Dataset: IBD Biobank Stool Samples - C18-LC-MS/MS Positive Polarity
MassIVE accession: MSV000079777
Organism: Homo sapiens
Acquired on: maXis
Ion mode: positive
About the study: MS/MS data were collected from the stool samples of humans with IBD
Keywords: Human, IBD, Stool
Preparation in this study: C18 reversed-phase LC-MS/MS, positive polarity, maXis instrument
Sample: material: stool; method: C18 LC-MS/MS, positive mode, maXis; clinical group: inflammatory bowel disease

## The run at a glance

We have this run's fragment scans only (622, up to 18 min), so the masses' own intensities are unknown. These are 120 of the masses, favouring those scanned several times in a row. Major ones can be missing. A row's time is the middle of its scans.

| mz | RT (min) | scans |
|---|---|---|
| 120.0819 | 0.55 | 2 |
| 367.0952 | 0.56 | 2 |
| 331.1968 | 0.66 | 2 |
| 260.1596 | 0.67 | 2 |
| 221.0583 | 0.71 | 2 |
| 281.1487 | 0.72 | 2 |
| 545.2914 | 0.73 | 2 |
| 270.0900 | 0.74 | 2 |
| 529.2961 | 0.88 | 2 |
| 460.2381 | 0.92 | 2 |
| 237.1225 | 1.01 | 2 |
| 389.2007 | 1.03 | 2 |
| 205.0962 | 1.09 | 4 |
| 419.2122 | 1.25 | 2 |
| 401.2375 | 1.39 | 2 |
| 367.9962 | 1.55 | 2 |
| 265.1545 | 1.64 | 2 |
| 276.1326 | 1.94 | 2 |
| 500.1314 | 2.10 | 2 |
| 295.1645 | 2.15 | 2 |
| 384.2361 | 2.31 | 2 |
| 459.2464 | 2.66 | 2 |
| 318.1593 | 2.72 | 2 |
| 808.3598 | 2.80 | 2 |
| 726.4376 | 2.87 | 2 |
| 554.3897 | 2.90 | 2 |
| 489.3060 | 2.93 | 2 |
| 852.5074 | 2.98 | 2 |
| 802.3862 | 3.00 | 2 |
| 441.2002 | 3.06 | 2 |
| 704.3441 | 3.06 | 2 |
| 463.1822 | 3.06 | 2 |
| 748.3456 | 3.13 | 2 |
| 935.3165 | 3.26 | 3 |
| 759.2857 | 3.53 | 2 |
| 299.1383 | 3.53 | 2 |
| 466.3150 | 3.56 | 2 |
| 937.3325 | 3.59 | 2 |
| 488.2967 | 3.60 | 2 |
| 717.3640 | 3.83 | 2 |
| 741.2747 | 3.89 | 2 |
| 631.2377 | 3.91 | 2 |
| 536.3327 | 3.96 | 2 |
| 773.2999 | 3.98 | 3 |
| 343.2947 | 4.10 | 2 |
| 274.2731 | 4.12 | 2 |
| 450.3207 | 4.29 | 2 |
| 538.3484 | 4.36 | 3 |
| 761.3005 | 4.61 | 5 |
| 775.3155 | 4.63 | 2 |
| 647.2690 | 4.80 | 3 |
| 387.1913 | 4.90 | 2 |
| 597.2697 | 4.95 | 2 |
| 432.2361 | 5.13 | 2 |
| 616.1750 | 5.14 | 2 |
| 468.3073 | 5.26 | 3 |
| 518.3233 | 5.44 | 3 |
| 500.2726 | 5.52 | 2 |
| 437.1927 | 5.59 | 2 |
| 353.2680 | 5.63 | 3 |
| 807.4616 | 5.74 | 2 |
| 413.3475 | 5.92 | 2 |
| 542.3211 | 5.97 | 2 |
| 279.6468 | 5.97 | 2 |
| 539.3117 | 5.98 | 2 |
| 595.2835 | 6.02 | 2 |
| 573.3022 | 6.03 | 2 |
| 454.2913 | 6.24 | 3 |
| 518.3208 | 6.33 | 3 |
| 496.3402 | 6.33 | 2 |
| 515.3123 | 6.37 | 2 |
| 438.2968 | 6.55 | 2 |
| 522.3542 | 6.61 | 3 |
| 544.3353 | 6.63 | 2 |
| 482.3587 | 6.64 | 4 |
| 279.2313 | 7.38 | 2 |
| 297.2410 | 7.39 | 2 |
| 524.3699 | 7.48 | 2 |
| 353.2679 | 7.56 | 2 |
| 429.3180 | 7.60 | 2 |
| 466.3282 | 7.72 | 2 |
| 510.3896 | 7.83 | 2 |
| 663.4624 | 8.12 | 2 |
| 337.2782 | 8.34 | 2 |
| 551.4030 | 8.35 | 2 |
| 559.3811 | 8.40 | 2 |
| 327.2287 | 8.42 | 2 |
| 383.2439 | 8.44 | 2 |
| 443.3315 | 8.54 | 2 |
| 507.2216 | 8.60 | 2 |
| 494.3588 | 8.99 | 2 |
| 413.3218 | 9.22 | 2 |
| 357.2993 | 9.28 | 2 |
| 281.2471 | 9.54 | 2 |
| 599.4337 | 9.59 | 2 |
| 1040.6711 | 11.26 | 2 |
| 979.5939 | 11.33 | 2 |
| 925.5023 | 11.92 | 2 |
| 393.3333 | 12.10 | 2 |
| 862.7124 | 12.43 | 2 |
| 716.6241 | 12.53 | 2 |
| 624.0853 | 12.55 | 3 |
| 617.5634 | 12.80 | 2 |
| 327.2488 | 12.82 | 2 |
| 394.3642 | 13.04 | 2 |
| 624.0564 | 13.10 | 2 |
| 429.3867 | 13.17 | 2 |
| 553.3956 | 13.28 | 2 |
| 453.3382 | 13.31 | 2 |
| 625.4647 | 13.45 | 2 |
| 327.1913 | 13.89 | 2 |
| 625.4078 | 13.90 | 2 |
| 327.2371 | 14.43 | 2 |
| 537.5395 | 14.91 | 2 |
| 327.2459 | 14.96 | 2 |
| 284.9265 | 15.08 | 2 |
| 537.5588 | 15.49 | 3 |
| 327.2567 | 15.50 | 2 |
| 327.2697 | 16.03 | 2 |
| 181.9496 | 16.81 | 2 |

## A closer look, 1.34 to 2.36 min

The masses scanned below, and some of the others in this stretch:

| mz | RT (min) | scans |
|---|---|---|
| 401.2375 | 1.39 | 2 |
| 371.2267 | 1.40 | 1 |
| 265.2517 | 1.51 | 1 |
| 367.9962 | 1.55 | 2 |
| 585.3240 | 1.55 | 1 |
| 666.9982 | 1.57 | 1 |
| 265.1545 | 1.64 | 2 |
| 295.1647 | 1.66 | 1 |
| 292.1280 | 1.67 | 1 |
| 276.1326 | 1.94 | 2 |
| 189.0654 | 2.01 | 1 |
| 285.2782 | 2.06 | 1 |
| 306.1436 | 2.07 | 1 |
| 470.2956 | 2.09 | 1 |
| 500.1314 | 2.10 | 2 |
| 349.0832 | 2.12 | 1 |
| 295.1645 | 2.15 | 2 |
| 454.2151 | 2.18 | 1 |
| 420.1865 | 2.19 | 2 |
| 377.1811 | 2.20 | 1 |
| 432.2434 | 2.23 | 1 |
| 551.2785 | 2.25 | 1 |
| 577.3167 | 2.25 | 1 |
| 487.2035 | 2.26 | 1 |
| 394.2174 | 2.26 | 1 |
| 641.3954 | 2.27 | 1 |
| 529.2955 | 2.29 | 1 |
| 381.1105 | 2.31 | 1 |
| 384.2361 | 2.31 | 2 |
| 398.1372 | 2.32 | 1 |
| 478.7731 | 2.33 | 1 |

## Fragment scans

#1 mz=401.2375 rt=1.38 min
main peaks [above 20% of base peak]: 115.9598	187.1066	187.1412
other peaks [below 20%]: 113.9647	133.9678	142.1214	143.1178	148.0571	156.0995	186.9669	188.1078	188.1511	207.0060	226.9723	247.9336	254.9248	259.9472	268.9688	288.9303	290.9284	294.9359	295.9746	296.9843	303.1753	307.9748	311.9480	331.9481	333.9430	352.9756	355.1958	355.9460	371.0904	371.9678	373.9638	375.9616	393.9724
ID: Ion formula probably C18H33N4O6+. A better scan would help confirm this. Much of the strong signal is not assigned to this ion.

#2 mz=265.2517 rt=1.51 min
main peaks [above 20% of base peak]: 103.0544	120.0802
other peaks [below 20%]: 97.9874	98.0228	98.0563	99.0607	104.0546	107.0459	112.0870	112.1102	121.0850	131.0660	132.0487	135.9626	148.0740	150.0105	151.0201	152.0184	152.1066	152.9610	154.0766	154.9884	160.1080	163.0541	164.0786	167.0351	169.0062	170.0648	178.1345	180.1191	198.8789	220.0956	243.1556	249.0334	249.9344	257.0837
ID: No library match. Formula: undetermined.

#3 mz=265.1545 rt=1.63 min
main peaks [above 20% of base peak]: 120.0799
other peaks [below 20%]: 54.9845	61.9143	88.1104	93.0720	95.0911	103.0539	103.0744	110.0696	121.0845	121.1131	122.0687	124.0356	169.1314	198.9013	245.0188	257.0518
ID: [M+H]+ of C14H20N2O3; a weak lead is Phenylalanylvaline, CC(C)C(NC(=O)C(N)Cc1ccccc1)C(=O)O or something close to it. Confidence 0.64. Likely class: Carboxylic acids and derivatives.
Peak assignments:
120.0799: C8H10N+
103.0539: C8H7+

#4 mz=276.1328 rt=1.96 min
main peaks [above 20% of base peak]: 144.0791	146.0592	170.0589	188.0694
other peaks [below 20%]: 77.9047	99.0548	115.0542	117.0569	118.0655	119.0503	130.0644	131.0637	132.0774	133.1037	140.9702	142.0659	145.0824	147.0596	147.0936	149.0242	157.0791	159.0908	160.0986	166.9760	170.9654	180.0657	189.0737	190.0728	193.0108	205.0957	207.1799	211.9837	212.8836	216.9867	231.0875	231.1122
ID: [M+H]+ of C14H17N3O3; a weak lead is Alanyl-tryptophan, CC(N)C(=O)NC(Cc1c[nH]c2ccccc12)C(=O)O or something close to it. Confidence 0.68. Likely class: Carboxylic acids and derivatives.
Peak assignments:
231.1122: C13H15N2O2+
205.0957: C11H13N2O2+
188.0694: C11H10NO2+
180.0657: C9H10NO3+
170.0589: C11H8NO+
159.0908: C10H11N2+
149.0242: C8H5O3+
146.0592: C9H8NO+
142.0659: C10H8N+
132.0774: C4H10N3O2+
130.0644: C9H8N+
118.0655: C8H8N+
115.0542: C9H7+
99.0548: C4H7N2O+

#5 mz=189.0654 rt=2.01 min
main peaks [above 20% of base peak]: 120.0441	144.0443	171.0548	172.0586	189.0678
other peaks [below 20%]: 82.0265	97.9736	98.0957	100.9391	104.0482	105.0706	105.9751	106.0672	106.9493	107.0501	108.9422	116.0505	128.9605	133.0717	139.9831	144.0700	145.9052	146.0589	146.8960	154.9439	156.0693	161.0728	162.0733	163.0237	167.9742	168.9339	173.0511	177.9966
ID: C10H9N2O2+; most likely C10H8N2O2 as [M+H]+. No structure assigned. Confidence 0.92.
Candidates for C10H8N2O2 [M+H]+, with the chance of each:
6-(6-oxo-1H-pyridin-2-yl)-1H-pyridin-2-one, O=c1cccc(-c2cccc(=O)[nH]2)[nH]1: 0.15
3-(3-hydroxy-2-pyridinyl)-1H-pyridin-4-one, O=c1cc[nH]cc1-c1ncccc1O: 0.03
something else: 0.82
Peak assignments:
189.0678: C10H9N2O2+ (precursor)
171.0548: C10H7N2O+
146.0589: C9H8NO+
144.0443: C9H6NO+
120.0441: C7H6NO+
116.0505: C8H6N+
107.0501: C7H7O+
105.0706: C8H9+
104.0482: C7H6N+

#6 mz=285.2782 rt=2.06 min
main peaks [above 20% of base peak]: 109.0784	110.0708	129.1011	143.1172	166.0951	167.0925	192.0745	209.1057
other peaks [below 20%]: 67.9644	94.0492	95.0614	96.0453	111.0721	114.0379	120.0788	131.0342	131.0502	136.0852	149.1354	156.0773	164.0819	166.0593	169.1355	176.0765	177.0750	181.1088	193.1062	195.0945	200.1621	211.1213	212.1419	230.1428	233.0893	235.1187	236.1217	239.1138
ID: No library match. Formula: undetermined.

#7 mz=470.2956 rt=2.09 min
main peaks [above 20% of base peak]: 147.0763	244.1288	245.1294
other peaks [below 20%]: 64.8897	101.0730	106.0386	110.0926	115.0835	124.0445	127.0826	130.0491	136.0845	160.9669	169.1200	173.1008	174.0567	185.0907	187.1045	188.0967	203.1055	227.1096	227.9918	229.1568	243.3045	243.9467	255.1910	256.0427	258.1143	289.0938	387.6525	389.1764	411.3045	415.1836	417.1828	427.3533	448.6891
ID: Ion formula probably C21H44NO10+. The call may need more than this one scan. Confidence 0.57.
Peak assignments:
229.1568: C16H21O+
203.1055: C13H15O2+

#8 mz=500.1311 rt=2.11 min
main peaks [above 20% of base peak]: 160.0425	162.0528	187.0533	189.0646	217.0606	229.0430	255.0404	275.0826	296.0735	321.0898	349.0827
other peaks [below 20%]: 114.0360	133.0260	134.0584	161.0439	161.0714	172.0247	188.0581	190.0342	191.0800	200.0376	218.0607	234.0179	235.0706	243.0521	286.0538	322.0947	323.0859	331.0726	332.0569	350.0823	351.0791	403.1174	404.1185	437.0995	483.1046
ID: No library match. Formula candidates: C20H26N3O10S+, score 0.23.

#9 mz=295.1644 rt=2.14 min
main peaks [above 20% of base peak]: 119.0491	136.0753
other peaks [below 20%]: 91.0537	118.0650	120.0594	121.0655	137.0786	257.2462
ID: [M+H]+ of C15H22N2O4. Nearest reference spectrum H-Tyr-Leu-OH, CC(C)CC(NC(=O)C(N)Cc1ccc(O)cc1)C(=O)O; the fit is partial, so an isomer is as likely. The spectrum does not separate it from H-Tyr-Ile-OH (CCC(C)C(NC(=O)C(N)Cc1ccc(O)cc1)C(=O)O). Belongs to Carboxylic acids and derivatives.
Peak assignments:
136.0753: C8H10NO+
121.0655: C8H9O+
119.0491: C8H7O+
91.0537: C7H7+

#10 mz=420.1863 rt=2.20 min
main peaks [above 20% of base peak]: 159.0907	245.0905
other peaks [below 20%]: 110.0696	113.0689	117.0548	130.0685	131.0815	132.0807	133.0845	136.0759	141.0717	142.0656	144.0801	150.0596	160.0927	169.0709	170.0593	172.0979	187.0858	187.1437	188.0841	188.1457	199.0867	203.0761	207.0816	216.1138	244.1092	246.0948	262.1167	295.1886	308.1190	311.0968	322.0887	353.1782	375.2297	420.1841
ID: C19H26N5O6+; most likely C19H25N5O6 as [M+H]+. No structure assigned. Confidence 0.93. Likely class: Polypeptides.
Candidates for C19H25N5O6 [M+H]+, with the chance of each:
CC(O)C(N)C(=O)NCC(=O)NC(Cc1c[nH]c2ccccc12)C(=O)NCC(=O)O (in silico): 0.08
CC(O)C(NC(=O)CN)C(=O)NC(Cc1c[nH]c2ccccc12)C(=O)NCC(=O)O (in silico): 0.03
something else: 0.89
Peak assignments:
420.1841: C19H26N5O6+ (precursor)
262.1167: C13H16N3O3+
216.1138: C12H14N3O+
207.0816: C15H11O+
203.0761: C6H11N4O4+
199.0867: C12H11N2O+
187.1437: C9H19N2O2+
187.0858: C11H11N2O+
172.0979: C8H14NO3+
170.0593: C11H8NO+
159.0907: C10H11N2+
144.0801: C10H10N+
142.0656: C10H8N+
136.0759: C8H10NO+
132.0807: C9H10N+
131.0815: C5H11N2O2+
117.0548: C5H9O3+

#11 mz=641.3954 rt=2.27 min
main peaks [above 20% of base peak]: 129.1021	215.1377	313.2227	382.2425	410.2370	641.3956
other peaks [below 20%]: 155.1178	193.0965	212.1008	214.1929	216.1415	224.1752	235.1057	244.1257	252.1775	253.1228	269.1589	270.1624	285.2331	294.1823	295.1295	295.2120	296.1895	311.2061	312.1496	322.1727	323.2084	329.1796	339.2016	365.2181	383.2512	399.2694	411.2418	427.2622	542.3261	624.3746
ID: C29H53N8O8+; most likely C29H52N8O8 as [M+H]+. No structure assigned. Confidence 0.93.
Peak assignments:
641.3956: C29H53N8O8+ (precursor)
624.3746: C29H50N7O8+
542.3261: C24H44N7O7+
427.2622: C14H35N8O7+
322.1727: C11H24N5O6+
313.2227: C15H29N4O3+
285.2331: C19H29N2+
253.1228: C17H17O2+
252.1775: C7H22N7O3+
244.1257: C5H18N5O6+
224.1752: C12H22N3O+
193.0965: C10H13N2O2+
155.1178: C8H15N2O+
129.1021: C6H13N2O+

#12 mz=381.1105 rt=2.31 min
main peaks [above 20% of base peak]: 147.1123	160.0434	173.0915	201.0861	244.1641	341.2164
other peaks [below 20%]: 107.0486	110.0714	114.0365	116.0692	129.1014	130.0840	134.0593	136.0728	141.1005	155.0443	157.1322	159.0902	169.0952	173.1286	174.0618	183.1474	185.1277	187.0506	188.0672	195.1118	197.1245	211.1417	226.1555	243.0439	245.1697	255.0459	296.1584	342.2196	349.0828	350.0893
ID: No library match. Formula: undetermined. By mass alone: 147.1123 C6H15N2O2+.

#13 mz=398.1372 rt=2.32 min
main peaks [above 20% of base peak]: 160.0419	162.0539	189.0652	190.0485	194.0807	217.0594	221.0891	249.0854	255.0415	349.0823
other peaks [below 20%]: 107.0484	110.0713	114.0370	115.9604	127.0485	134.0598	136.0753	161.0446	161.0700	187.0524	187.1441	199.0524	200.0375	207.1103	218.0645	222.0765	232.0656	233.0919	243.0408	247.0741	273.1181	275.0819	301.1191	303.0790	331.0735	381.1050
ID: Ion formula probably C17H24N3O6S+. Confidence 0.70.
Peak assignments:
349.0823: C16H17N2O5S+
331.0735: C16H15N2O4S+
303.0790: C15H15N2O3S+
275.0819: C11H17NO5S+•
255.0415: C10H11N2O4S+
249.0854: C12H13N2O4+
247.0741: C9H15N2O4S+
233.0919: C12H13N2O3+
222.0765: C11H12NO4+
217.0594: C11H9N2O3+
200.0375: C8H10NO3S+
199.0524: C8H11N2O2S+
194.0807: C10H12NO3+
190.0485: C10H8NO3+
189.0652: C10H9N2O2+
187.1441: C9H19N2O2+
187.0524: C7H11N2O2S+
162.0539: C9H8NO2+
161.0700: C9H9N2O+
160.0419: C6H10NO2S+
136.0753: C8H10NO+
134.0598: C8H8NO+
114.0370: C5H8NS+
110.0713: C5H8N3+
107.0484: C7H7O+

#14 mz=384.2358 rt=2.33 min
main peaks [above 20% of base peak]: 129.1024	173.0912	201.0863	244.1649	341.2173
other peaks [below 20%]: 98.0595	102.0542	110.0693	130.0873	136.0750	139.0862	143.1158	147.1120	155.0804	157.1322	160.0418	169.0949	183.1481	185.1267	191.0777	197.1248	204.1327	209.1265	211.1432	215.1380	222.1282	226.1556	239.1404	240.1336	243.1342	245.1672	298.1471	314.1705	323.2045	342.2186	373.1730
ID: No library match. Formula: undetermined. By mass alone: 147.1120 C6H15N2O2+, 130.0873 C6H12NO2+, 102.0542 C4H8NO2+.

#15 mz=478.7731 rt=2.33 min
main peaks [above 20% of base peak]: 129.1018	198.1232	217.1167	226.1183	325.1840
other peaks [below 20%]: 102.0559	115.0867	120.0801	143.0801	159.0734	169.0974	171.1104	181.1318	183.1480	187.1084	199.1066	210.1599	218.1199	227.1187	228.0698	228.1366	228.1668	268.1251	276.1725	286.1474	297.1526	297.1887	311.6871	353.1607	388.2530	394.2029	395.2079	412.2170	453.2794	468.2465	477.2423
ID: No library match. Formula: undetermined. By mass alone: 120.0801 C8H10N+, 115.0867 C5H11N2O+, 102.0559 C4H8NO2+. Commonly read as 120.0801 (phenylalanine immonium), though other structures fit.

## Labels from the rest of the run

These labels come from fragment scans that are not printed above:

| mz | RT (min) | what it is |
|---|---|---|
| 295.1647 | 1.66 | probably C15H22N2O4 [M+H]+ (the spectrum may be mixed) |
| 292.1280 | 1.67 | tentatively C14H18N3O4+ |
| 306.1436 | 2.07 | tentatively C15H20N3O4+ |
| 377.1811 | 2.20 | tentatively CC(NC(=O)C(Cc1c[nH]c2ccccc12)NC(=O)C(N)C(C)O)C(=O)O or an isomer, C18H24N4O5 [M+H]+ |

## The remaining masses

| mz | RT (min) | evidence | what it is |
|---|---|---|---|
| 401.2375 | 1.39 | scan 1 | tentatively C18H33N4O6+ (the spectrum may be mixed) |
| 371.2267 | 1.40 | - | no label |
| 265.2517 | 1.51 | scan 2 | no label |
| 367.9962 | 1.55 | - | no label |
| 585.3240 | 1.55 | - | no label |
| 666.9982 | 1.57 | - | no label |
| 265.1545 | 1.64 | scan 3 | tentatively Phenylalanylvaline or an isomer, C14H20N2O3 [M+H]+ |
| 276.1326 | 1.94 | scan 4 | tentatively Alanyl-tryptophan or an isomer, C14H17N3O3 [M+H]+ |
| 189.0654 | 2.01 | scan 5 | probably C10H8N2O2 [M+H]+ |
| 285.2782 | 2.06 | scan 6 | no label |
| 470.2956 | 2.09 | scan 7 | tentatively C21H44NO10+ |
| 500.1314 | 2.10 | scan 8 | no label |
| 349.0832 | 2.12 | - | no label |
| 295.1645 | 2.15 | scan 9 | tentatively H-Tyr-Leu-OH or an isomer, C15H22N2O4 [M+H]+ |
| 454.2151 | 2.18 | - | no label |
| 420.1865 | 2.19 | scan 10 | probably C19H25N5O6 [M+H]+ |
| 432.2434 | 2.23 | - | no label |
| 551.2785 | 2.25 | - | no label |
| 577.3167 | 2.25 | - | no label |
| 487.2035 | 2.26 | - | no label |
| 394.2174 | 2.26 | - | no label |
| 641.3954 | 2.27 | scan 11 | probably C29H52N8O8 [M+H]+ |
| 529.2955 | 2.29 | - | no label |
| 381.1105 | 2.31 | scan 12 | no label |
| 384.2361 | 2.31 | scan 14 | no label |
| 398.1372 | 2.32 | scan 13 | tentatively C17H24N3O6S+ |
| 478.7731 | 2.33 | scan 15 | no label |